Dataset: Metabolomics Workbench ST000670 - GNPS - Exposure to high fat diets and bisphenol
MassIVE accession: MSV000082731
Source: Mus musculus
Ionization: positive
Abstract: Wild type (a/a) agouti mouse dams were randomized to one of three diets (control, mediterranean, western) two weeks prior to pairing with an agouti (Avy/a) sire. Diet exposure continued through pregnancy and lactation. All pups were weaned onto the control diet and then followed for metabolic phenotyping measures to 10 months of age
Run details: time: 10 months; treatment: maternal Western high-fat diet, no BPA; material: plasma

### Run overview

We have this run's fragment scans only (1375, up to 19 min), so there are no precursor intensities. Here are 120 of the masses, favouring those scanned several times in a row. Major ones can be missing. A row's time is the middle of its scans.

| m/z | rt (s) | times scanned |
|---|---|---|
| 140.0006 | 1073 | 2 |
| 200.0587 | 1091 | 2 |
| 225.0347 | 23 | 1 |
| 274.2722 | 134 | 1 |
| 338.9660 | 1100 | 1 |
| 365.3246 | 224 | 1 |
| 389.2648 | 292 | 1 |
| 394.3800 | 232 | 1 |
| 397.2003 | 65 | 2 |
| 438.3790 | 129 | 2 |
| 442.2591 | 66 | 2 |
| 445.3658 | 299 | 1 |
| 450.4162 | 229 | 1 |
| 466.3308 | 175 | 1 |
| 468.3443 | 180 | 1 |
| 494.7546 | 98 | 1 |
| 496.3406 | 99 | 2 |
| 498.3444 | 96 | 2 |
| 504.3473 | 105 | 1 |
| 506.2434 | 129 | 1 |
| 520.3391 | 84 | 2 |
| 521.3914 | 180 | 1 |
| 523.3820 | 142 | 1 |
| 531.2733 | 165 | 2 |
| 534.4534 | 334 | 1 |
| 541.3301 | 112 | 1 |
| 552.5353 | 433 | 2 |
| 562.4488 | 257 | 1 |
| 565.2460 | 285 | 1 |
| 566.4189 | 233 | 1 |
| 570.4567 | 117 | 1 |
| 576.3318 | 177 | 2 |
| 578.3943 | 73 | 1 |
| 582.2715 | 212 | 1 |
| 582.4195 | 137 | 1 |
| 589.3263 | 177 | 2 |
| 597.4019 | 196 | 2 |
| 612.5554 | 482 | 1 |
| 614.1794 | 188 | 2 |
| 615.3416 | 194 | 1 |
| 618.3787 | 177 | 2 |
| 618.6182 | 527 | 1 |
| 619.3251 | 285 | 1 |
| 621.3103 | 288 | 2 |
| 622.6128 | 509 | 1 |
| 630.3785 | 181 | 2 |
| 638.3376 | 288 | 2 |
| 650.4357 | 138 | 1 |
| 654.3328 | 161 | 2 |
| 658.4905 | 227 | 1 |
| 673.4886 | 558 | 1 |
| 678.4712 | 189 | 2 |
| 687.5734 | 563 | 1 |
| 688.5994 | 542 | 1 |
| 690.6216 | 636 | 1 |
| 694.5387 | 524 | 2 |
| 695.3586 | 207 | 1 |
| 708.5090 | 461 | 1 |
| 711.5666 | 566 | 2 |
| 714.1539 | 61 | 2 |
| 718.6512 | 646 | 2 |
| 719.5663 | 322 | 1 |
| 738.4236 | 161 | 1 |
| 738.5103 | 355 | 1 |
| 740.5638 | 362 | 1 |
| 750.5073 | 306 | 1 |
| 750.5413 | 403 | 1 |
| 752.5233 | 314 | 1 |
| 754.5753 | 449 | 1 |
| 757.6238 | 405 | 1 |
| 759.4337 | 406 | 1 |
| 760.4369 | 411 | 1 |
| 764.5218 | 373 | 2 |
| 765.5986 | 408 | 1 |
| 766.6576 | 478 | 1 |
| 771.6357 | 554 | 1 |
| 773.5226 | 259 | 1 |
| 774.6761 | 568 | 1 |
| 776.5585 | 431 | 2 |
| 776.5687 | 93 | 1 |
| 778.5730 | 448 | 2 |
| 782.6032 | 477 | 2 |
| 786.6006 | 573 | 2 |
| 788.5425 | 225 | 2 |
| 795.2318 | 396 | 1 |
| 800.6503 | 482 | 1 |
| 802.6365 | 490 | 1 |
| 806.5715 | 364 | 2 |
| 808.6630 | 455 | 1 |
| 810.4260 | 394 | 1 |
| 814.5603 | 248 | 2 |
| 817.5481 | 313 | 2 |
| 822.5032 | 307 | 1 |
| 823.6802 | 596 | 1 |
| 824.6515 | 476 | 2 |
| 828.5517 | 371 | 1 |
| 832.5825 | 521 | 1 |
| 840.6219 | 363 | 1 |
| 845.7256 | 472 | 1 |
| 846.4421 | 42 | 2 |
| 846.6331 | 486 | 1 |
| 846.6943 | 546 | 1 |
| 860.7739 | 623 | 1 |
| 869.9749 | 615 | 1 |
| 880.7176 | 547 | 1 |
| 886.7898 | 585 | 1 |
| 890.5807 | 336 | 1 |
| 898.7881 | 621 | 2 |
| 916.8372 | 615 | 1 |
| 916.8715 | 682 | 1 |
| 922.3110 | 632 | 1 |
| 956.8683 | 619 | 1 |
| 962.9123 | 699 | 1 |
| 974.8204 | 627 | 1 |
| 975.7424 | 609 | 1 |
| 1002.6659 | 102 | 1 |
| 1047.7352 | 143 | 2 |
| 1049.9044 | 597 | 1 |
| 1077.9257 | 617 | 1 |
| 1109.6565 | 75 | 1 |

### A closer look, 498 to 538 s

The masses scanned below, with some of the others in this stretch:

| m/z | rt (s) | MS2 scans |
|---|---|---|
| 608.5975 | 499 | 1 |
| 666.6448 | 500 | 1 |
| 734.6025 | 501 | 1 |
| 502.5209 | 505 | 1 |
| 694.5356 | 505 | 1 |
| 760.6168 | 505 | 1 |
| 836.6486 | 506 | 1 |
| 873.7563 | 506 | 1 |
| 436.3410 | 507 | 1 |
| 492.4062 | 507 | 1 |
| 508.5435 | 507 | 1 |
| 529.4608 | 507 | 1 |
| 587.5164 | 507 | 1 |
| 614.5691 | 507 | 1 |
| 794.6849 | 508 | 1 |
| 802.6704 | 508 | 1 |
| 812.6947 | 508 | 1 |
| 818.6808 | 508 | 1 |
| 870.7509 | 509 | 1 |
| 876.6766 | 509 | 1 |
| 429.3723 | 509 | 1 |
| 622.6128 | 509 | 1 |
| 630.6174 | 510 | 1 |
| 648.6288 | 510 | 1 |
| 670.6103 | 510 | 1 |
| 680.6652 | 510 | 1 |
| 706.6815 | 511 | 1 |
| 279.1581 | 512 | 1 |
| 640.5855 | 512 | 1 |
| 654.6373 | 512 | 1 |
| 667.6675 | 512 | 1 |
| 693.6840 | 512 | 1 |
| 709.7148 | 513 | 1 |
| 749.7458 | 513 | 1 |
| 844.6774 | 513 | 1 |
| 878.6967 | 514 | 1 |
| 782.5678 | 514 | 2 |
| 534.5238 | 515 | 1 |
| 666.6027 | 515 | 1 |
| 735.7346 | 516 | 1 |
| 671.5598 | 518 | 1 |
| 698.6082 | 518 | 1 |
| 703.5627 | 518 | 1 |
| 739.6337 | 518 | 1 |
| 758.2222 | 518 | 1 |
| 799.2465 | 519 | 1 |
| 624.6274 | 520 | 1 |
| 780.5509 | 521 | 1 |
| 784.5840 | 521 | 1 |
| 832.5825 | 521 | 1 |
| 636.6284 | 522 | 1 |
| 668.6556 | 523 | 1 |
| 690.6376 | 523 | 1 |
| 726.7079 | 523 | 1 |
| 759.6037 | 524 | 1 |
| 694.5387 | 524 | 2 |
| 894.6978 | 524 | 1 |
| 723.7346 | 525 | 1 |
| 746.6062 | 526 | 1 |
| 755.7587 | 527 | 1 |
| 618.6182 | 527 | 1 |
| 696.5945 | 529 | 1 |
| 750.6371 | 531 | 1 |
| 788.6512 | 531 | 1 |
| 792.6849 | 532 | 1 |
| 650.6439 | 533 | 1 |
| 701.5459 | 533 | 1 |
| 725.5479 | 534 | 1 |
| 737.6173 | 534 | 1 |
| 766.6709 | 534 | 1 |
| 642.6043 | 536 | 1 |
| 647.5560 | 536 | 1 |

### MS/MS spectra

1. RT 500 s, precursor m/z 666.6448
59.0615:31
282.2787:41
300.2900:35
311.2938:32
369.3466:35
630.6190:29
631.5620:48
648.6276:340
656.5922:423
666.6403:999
The ion is C42H84NO4+. This scan alone may not settle the call.

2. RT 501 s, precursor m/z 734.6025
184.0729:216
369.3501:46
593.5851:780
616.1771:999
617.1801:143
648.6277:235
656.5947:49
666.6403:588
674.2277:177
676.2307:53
The ion is C41H85NO7P+.

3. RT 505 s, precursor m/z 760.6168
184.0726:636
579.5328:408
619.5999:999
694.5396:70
Best ion formula, uncertain: C43H87NO7P+. This scan alone may not settle the call. Estimated probability 0.68.
Peak assignments: m/z 184.0726 C5H15NO4P+ | m/z 579.5328 C37H71O4+ | m/z 619.5999 C41H79O3+

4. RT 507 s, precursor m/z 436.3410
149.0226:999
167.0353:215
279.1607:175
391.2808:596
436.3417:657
C26H46NO4+; most likely C26H42O4 as [M+NH4]+. No structure assigned. Estimated probability 0.94. Class: Benzene and substituted derivatives.
Peak assignments: m/z 149.0226 C8H5O3+ | m/z 279.1607 C16H23O4+ | m/z 391.2808 C24H39O4+ | m/z 436.3417 C26H46NO4+ precursor

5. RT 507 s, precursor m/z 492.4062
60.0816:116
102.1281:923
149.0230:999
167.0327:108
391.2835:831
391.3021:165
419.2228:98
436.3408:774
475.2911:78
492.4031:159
Best ion formula, uncertain: C30H54NO4+. Estimated probability 0.79.
Peak assignments: m/z 60.0816 C3H10N+ | m/z 102.1281 C6H16N+ | m/z 149.0230 C8H5O3+ | m/z 167.0327 C8H7O4+ | m/z 391.2835 C24H39O4+ | m/z 436.3408 C26H46NO4+ | m/z 492.4031 C30H54NO4+ precursor

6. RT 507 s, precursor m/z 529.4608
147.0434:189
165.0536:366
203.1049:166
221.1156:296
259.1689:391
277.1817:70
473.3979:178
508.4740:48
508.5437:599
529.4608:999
The ion is C35H61O3+. Estimated probability 1.00.
Peak assignments: m/z 147.0434 C9H7O2+ | m/z 165.0536 C9H9O3+ | m/z 203.1049 C13H15O2+ | m/z 221.1156 C13H17O3+ | m/z 259.1689 C17H23O2+ | m/z 277.1817 C17H25O3+ | m/z 473.3979 C31H53O3+ | m/z 529.4608 C35H61O3+ precursor

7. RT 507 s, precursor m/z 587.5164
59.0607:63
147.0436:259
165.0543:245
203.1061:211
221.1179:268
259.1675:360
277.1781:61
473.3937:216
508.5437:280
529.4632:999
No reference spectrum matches. Tentative formulas, best first: C37H67N2O3+ 0.65. If right, neutral C37H66N2O3, [M+H]+. Assuming C37H67N2O3+: fragments: 529.4632 C35H61O3+, 277.1781 C17H25O3+, 259.1675 C17H23O2+, 221.1179 C13H17O3+, 203.1061 C13H15O2+, 165.0543 C9H9O3+, 147.0436 C9H7O2+, 59.0607 C2H7N2+.

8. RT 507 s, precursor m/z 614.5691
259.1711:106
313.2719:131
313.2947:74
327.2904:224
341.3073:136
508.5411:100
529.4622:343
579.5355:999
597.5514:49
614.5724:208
Level 3: DG 34:0 | C37H72O5 | [M+NH4]+. Only the total of carbons and double bonds is known.
Peak assignments: m/z 313.2719 C19H37O3+ | m/z 327.2904 C20H39O3+ | m/z 341.3073 C21H41O3+ | m/z 508.5411 C34H70NO+ | m/z 579.5355 C37H71O4+ | m/z 614.5724 C37H76NO5+ precursor

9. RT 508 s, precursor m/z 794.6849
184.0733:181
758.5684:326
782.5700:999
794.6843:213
The ion is C48H92NO7+. This scan alone may not settle the call. Some main peaks are unassigned, so the spectrum may be mixed.

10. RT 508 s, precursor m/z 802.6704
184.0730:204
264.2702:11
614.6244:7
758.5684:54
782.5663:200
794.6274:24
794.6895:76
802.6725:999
Lipid: PC O-38:1 (C46H92NO7P, [M+H]+).
Peak assignments: m/z 184.0730 C5H15NO4P+ | m/z 264.2702 C18H34N+ | m/z 802.6725 C46H93NO7P+ precursor

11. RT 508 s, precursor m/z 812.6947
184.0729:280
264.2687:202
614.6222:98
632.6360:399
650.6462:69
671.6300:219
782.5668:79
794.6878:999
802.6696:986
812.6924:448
C48H94NO8+; most likely C48H93NO8 as [M+H]+. No structure assigned. Estimated probability 0.95. Class: Sphingolipids.
Peak assignments: m/z 264.2687 C18H34N+ | m/z 614.6222 C42H80NO+ | m/z 632.6360 C42H82NO2+ | m/z 650.6462 C42H84NO3+ | m/z 671.6300 C45H83O3+ | m/z 794.6878 C48H92NO7+ | m/z 812.6924 C48H94NO8+ precursor

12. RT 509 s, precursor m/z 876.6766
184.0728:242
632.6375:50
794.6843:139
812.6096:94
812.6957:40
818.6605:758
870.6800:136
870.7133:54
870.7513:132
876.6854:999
Tentatively the lipid PC O-44:6 (C52H94NO7P, [M+H]+). This scan alone may not settle the call. Estimated probability 0.61.
Peak assignments: m/z 184.0728 C5H15NO4P+ | m/z 876.6854 C52H95NO7P+ precursor

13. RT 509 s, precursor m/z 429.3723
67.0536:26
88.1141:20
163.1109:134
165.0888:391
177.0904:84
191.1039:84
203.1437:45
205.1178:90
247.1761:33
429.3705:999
The ion is C29H49O2+. This scan alone may not settle the call.

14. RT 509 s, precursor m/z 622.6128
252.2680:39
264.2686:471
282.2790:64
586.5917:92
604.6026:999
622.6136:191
Lipid: Cer 18:1;O2/22:0 (C40H79NO3, [M+H]+). Double-bond positions are not determined.
Peak assignments: m/z 264.2686 C18H34N+ | m/z 282.2790 C18H36NO+ | m/z 586.5917 C40H76NO+ | m/z 604.6026 C40H78NO2+ | m/z 622.6136 C40H80NO3+ precursor

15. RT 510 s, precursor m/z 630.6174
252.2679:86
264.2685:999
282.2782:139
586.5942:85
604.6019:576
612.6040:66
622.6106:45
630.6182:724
The ion is C42H80NO2+. Estimated probability 1.00. Class: Sphingolipids.
Peak assignments: m/z 252.2679 C17H34N+ | m/z 264.2685 C18H34N+ | m/z 282.2782 C18H36NO+ | m/z 586.5942 C40H76NO+ | m/z 604.6019 C40H78NO2+ | m/z 612.6040 C42H78NO+ | m/z 630.6182 C42H80NO2+ precursor

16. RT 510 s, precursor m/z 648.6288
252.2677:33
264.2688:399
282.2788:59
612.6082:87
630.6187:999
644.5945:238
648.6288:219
[M+H]+ of Cer 18:1;O2/24:1, C42H81NO3 (rule-based lipid annotation). Double-bond positions are not determined.
Peak assignments: m/z 264.2688 C18H34N+ | m/z 282.2788 C18H36NO+ | m/z 612.6082 C42H78NO+ | m/z 630.6187 C42H80NO2+ | m/z 648.6288 C42H82NO3+ precursor

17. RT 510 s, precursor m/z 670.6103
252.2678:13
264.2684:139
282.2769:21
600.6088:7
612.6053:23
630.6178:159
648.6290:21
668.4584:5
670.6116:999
Elutes with scan 16, and together they fit one molecule, C42H81NO3, as [M+H]+ there and [M+Na]+ here. Tentatively the lipid Cer 42:2;O2 (C42H81NO3, [M+Na]+). Estimated probability 0.56.
Peak assignments: m/z 252.2678 C17H34N+ | m/z 264.2684 C18H34N+ | m/z 282.2769 C18H36NO+ | m/z 670.6116 C42H81NNaO3+ precursor

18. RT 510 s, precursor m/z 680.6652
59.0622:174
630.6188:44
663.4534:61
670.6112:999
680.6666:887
Reads as inorganic or metal-containing ion. This scan alone may not settle the call. Estimated probability 0.74.

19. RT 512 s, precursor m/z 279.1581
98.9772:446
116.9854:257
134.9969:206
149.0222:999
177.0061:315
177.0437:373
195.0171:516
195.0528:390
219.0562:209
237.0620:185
C16H23O4+; most likely C16H22O4 as [M+H]+. No structure assigned. Some main peaks are unassigned, so the spectrum may be mixed.

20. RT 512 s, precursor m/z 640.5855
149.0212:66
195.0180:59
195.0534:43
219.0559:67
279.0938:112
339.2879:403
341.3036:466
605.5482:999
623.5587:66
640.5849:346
diacylglycerol; DG 18:0_18:1; C39H74O5; [M+NH4]+.
Peak assignments: m/z 339.2879 C21H39O3+ | m/z 341.3036 C21H41O3+ | m/z 605.5482 C39H73O4+ | m/z 623.5587 C39H75O5+ | m/z 640.5849 C39H78NO5+ precursor

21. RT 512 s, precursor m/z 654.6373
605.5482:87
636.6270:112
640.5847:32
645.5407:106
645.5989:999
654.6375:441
The ion is C41H84NO4+. Some main peaks are unassigned, so the spectrum may be mixed.

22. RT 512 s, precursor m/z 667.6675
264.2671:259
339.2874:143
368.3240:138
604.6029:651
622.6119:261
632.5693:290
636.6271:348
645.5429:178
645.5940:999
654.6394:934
Best ion formula, uncertain: C42H87N2O3+. Some main peaks are unassigned, so the spectrum may be mixed.

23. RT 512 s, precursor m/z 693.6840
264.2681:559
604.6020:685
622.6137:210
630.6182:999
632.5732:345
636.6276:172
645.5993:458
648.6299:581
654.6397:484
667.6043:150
Reads as inorganic or metal-containing ion. This scan alone may not settle the call. Estimated probability 0.75.

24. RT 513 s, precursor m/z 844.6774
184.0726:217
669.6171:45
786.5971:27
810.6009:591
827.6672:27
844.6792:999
Best ion formula, uncertain: C48H95NO8P+.

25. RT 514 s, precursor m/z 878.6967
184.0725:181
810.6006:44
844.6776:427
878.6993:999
Best ion formula, uncertain: C52H97NO7P+. This scan alone may not settle the call.

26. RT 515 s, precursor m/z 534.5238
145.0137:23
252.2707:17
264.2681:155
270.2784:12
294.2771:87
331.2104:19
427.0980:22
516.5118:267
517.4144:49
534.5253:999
Level 3: Cer 18:1;O2/17:0 | C35H69NO3 | [M+H-H2O]+.
Peak assignments: m/z 264.2681 C18H34N+ | m/z 270.2784 C17H36NO+ | m/z 294.2771 C19H36NO+ | m/z 516.5118 C35H66NO+ | m/z 534.5253 C35H68NO2+ precursor

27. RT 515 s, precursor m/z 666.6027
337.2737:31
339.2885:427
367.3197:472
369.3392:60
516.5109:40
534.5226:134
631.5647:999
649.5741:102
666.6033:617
The fragments point to diacylglycerol: DG 18:1_20:1, C41H76O5, [M+NH4]+. Chain lengths come from the fragments; sn-positions and double-bond positions are open.
Peak assignments: m/z 339.2885 C21H39O3+ | m/z 367.3197 C23H43O3+ | m/z 516.5109 C35H66NO+ | m/z 534.5226 C35H68NO2+ | m/z 631.5647 C41H75O4+ | m/z 649.5741 C41H77O5+ | m/z 666.6033 C41H80NO5+ precursor

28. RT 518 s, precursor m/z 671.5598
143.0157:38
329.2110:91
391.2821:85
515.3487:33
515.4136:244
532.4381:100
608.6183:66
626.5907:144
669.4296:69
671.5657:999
Comes out with scan 27, and the two masses fit one molecule, C41H76O5, as [M+NH4]+ there and [M+Na]+ here. The ion is then C41H76NaO5+.

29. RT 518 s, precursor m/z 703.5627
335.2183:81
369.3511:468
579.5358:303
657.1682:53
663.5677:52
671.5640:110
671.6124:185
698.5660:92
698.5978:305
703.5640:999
C45H76NaO4+; most likely C45H76O4 as [M+Na]+. No structure assigned. This scan alone may not settle the call. Estimated probability 0.73.

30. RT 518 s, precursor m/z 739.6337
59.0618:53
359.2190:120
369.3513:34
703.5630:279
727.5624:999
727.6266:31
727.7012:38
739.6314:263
Best ion formula, uncertain: C47H83N2O4+. Another ion of the same compound would help confirm this. Some main peaks are unassigned, so the spectrum may be mixed.

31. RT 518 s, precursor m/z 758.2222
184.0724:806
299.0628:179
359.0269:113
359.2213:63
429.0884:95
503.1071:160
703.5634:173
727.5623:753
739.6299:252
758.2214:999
Reads as siloxane background ion. This scan alone may not settle the call. Estimated probability 0.93.

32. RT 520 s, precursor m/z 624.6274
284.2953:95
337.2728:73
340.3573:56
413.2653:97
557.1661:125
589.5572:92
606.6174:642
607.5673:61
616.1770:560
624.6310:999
C40H82NO3+; most likely C40H81NO3 as [M+H]+. No structure assigned.

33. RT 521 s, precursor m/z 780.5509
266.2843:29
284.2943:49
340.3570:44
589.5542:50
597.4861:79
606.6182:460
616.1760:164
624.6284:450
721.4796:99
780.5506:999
Tentatively the lipid PC 34:2 (C42H80NO8P, [M+Na]+). This scan alone may not settle the call. Estimated probability 0.59.
Peak assignments: m/z 266.2843 C18H36N+ | m/z 284.2943 C18H38NO+ | m/z 340.3570 C22H46NO+ | m/z 606.6182 C40H80NO2+ | m/z 721.4796 C39H71NaO8P+ | m/z 780.5506 C42H80NNaO8P+ precursor

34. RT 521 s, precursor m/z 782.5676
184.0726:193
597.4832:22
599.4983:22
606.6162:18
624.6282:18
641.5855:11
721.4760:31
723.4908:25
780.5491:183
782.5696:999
Best ion formula, uncertain: C44H81NO8P+. Estimated probability 0.70. Class: Glycerophospholipids.
Peak assignments: m/z 184.0726 C5H15NO4P+ | m/z 641.5855 C43H77O3+ | m/z 723.4908 C41H72O8P+ | m/z 782.5696 C44H81NO8P+ precursor

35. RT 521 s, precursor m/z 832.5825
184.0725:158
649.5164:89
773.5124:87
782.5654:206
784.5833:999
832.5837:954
Best ion formula, uncertain: C46H84NNaO8P+. Estimated probability 0.59. Class: Glycerophospholipids.
Peak assignments: m/z 773.5124 C43H75NaO8P+ | m/z 832.5837 C46H84NNaO8P+ precursor

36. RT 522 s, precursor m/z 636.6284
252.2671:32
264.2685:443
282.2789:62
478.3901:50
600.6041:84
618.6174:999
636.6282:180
Level 3: Cer 18:1;O2/23:0 | C41H81NO3 | [M+H]+. Double-bond positions are not determined.
Peak assignments: m/z 264.2685 C18H34N+ | m/z 282.2789 C18H36NO+ | m/z 600.6041 C41H78NO+ | m/z 618.6174 C41H80NO2+ | m/z 636.6282 C41H82NO3+ precursor

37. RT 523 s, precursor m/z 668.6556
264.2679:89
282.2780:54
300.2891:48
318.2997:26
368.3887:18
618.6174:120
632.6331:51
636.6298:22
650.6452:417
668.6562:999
Best ion formula, uncertain: C42H86NO4+. Estimated probability 0.75. Class: Sphingolipids.
Peak assignments: m/z 264.2679 C18H34N+ | m/z 282.2780 C18H36NO+ | m/z 300.2891 C18H38NO2+ | m/z 318.2997 C18H40NO3+ | m/z 368.3887 C24H50NO+ | m/z 618.6174 C41H80NO2+ | m/z 632.6331 C42H82NO2+ | m/z 636.6298 C41H82NO3+ | m/z 650.6452 C42H84NO3+ | m/z 668.6562 C42H86NO4+ precursor

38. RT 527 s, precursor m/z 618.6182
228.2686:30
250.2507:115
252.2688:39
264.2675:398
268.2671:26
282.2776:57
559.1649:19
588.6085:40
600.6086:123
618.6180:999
Lipid: Cer 18:1;O2/23:0 (C41H81NO3, [M+H-H2O]+).
Peak assignments: m/z 228.2686 C15H34N+ | m/z 250.2507 C17H32N+ | m/z 252.2688 C17H34N+ | m/z 264.2675 C18H34N+ | m/z 282.2776 C18H36NO+ | m/z 588.6085 C40H78NO+ | m/z 600.6086 C41H78NO+ | m/z 618.6180 C41H80NO2+ precursor

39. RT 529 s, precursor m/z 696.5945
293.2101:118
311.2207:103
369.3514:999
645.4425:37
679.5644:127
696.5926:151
C45H78NO4+; most likely C45H74O4 as [M+NH4]+. No structure assigned. Estimated probability 0.99. Class: Steroids and steroid derivatives.
Peak assignments: m/z 293.2101 C18H29O3+ | m/z 311.2207 C18H31O4+ | m/z 369.3514 C27H45+ | m/z 679.5644 C45H75O4+ | m/z 696.5926 C45H78NO4+ precursor

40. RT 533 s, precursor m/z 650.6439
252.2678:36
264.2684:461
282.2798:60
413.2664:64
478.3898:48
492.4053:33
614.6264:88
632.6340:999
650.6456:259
Fragments are those of a ceramide. Mass fits Cer 18:1;O2/24:0, C42H83NO3, as [M+H]+. Double-bond positions are not determined.
Peak assignments: m/z 264.2684 C18H34N+ | m/z 282.2798 C18H36NO+ | m/z 614.6264 C42H80NO+ | m/z 632.6340 C42H82NO2+ | m/z 650.6456 C42H84NO3+ precursor

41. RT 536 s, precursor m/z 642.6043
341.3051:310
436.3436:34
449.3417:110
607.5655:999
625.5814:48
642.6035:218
DG 18:0_18:0, C39H76O5, [M+NH4]+; diacylglycerol by its class-specific fragments.
Peak assignments: m/z 341.3051 C21H41O3+ | m/z 607.5655 C39H75O4+ | m/z 642.6035 C39H80NO5+ precursor

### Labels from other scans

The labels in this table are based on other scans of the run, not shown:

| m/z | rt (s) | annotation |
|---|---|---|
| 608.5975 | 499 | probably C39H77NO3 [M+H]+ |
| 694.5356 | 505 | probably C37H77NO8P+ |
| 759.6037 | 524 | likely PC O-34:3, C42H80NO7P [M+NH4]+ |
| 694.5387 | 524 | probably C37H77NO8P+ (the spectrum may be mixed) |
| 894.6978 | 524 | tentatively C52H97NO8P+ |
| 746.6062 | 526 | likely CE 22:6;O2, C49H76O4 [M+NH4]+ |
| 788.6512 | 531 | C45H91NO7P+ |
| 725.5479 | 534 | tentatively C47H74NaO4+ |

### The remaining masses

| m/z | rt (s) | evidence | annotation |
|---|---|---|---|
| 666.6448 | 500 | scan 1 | probably C42H84NO4+ |
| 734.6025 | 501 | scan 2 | probably C41H85NO7P+ |
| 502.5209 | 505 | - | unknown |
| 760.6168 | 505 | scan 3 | tentatively C43H87NO7P+ |
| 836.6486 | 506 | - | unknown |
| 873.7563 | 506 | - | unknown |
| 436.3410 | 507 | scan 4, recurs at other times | probably C26H42O4 [M+NH4]+ (perhaps background, or a peak's tail) |
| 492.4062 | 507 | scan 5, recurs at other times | tentatively C30H54NO4+ (perhaps background, or a peak's tail) |
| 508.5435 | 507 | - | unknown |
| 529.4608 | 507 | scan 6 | C35H61O3+ |
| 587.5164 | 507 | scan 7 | unknown |
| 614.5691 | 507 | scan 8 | DG 34:0, C37H72O5 [M+NH4]+ |
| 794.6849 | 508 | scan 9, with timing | probably [M+H-H2O]+ of the molecule that gives 812.6947 (C48H93NO8) |
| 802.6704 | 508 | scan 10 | PC O-38:1, C46H92NO7P [M+H]+ |
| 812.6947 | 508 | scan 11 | probably C48H93NO8 [M+H]+ |
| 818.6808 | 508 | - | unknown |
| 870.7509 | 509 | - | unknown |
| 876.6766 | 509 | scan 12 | tentatively PC O-44:6, C52H94NO7P [M+H]+ |
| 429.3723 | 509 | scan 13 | probably C29H49O2+ |
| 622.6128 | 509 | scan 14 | Cer 18:1;O2/22:0, C40H79NO3 [M+H]+ |
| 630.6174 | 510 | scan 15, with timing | probably [M+H-H2O]+ of the molecule that gives 648.6288 (Cer 18:1;O2/24:1) |
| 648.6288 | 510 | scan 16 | Cer 18:1;O2/24:1, C42H81NO3 [M+H]+ |
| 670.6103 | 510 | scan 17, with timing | probably [M+Na]+ of the molecule that gives 648.6288 (Cer 18:1;O2/24:1) |
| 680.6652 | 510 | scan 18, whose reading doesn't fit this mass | unknown |
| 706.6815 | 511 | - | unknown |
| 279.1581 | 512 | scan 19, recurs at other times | probably C16H22O4 [M+H]+ (the spectrum may be mixed) (perhaps background, or a peak's tail) |
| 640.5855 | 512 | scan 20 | DG 18:0_18:1, C39H74O5 [M+NH4]+ |
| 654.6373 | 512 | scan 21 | probably C41H84NO4+ (the spectrum may be mixed) |
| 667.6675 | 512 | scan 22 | tentatively C42H87N2O3+ (the spectrum may be mixed) |
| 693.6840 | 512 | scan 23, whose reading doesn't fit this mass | unknown |
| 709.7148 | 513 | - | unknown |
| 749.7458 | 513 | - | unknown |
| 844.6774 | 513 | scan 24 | tentatively C48H95NO8P+ |
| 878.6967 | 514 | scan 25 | tentatively C52H97NO7P+ |
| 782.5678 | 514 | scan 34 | tentatively C44H81NO8P+ |
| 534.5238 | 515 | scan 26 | Cer 18:1;O2/17:0, C35H69NO3 [M+H-H2O]+ |
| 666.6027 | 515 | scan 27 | DG 18:1_20:1, C41H76O5 [M+NH4]+ |
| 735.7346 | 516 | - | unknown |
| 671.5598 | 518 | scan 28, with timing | probably [M+Na]+ of the molecule that gives 666.6027 (DG 18:1_20:1) |
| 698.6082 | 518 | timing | probably [M+NH4]+ of the molecule that gives 703.5627 (C45H76O4) |
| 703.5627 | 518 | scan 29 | probably C45H76O4 [M+Na]+ |
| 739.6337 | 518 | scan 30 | tentatively C47H83N2O4+ (the spectrum may be mixed) |
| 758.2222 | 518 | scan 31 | probably a siloxane background ion |
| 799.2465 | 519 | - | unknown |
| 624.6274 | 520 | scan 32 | probably C40H81NO3 [M+H]+ |
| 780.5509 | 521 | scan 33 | tentatively PC 34:2, C42H80NO8P [M+Na]+ |
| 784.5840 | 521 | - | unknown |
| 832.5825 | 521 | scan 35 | tentatively C46H84NNaO8P+ |
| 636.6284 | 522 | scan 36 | Cer 18:1;O2/23:0, C41H81NO3 [M+H]+ |
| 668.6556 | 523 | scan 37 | tentatively C42H86NO4+ |
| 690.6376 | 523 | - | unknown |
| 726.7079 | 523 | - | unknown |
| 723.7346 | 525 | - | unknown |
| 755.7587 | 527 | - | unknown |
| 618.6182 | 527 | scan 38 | Cer 18:1;O2/23:0, C41H81NO3 [M+H-H2O]+ |
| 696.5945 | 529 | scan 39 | probably C45H74O4 [M+NH4]+ |
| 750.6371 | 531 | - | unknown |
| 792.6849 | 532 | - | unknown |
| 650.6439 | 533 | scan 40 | Cer 18:1;O2/24:0, C42H83NO3 [M+H]+ |
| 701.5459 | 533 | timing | probably [M+Na]+ of the molecule that gives 696.5945 (C45H74O4) |
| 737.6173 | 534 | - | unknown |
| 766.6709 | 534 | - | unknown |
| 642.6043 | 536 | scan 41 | DG 18:0_18:0, C39H76O5 [M+NH4]+ |
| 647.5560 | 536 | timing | probably [M+Na]+ of the molecule that gives 642.6043 (DG 18:0_18:0) |

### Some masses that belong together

- At 508 s, 2 masses probably come from one molecule, C48H93NO8: 812.6947 [M+H]+ and 794.6849 [M+H-H2O]+.
- At 510 s, 3 masses probably come from one molecule, Cer 18:1;O2/24:1 (C42H81NO3): 648.6288 [M+H]+, 670.6103 [M+Na]+ and 630.6174 [M+H-H2O]+.
- At 515 s, 2 masses probably come from one molecule, DG 18:1_20:1 (C41H76O5): 666.6027 [M+NH4]+ and 671.5598 [M+Na]+.
- At 518 s, 2 masses probably come from one molecule, C45H76O4: 703.5627 [M+Na]+ and 698.6082 [M+NH4]+.
- At 529 s, 2 masses probably come from one molecule, C45H74O4: 696.5945 [M+NH4]+ and 701.5459 [M+Na]+.
- At 536 s, 2 masses probably come from one molecule, DG 18:0_18:0 (C39H76O5): 642.6043 [M+NH4]+ and 647.5560 [M+Na]+.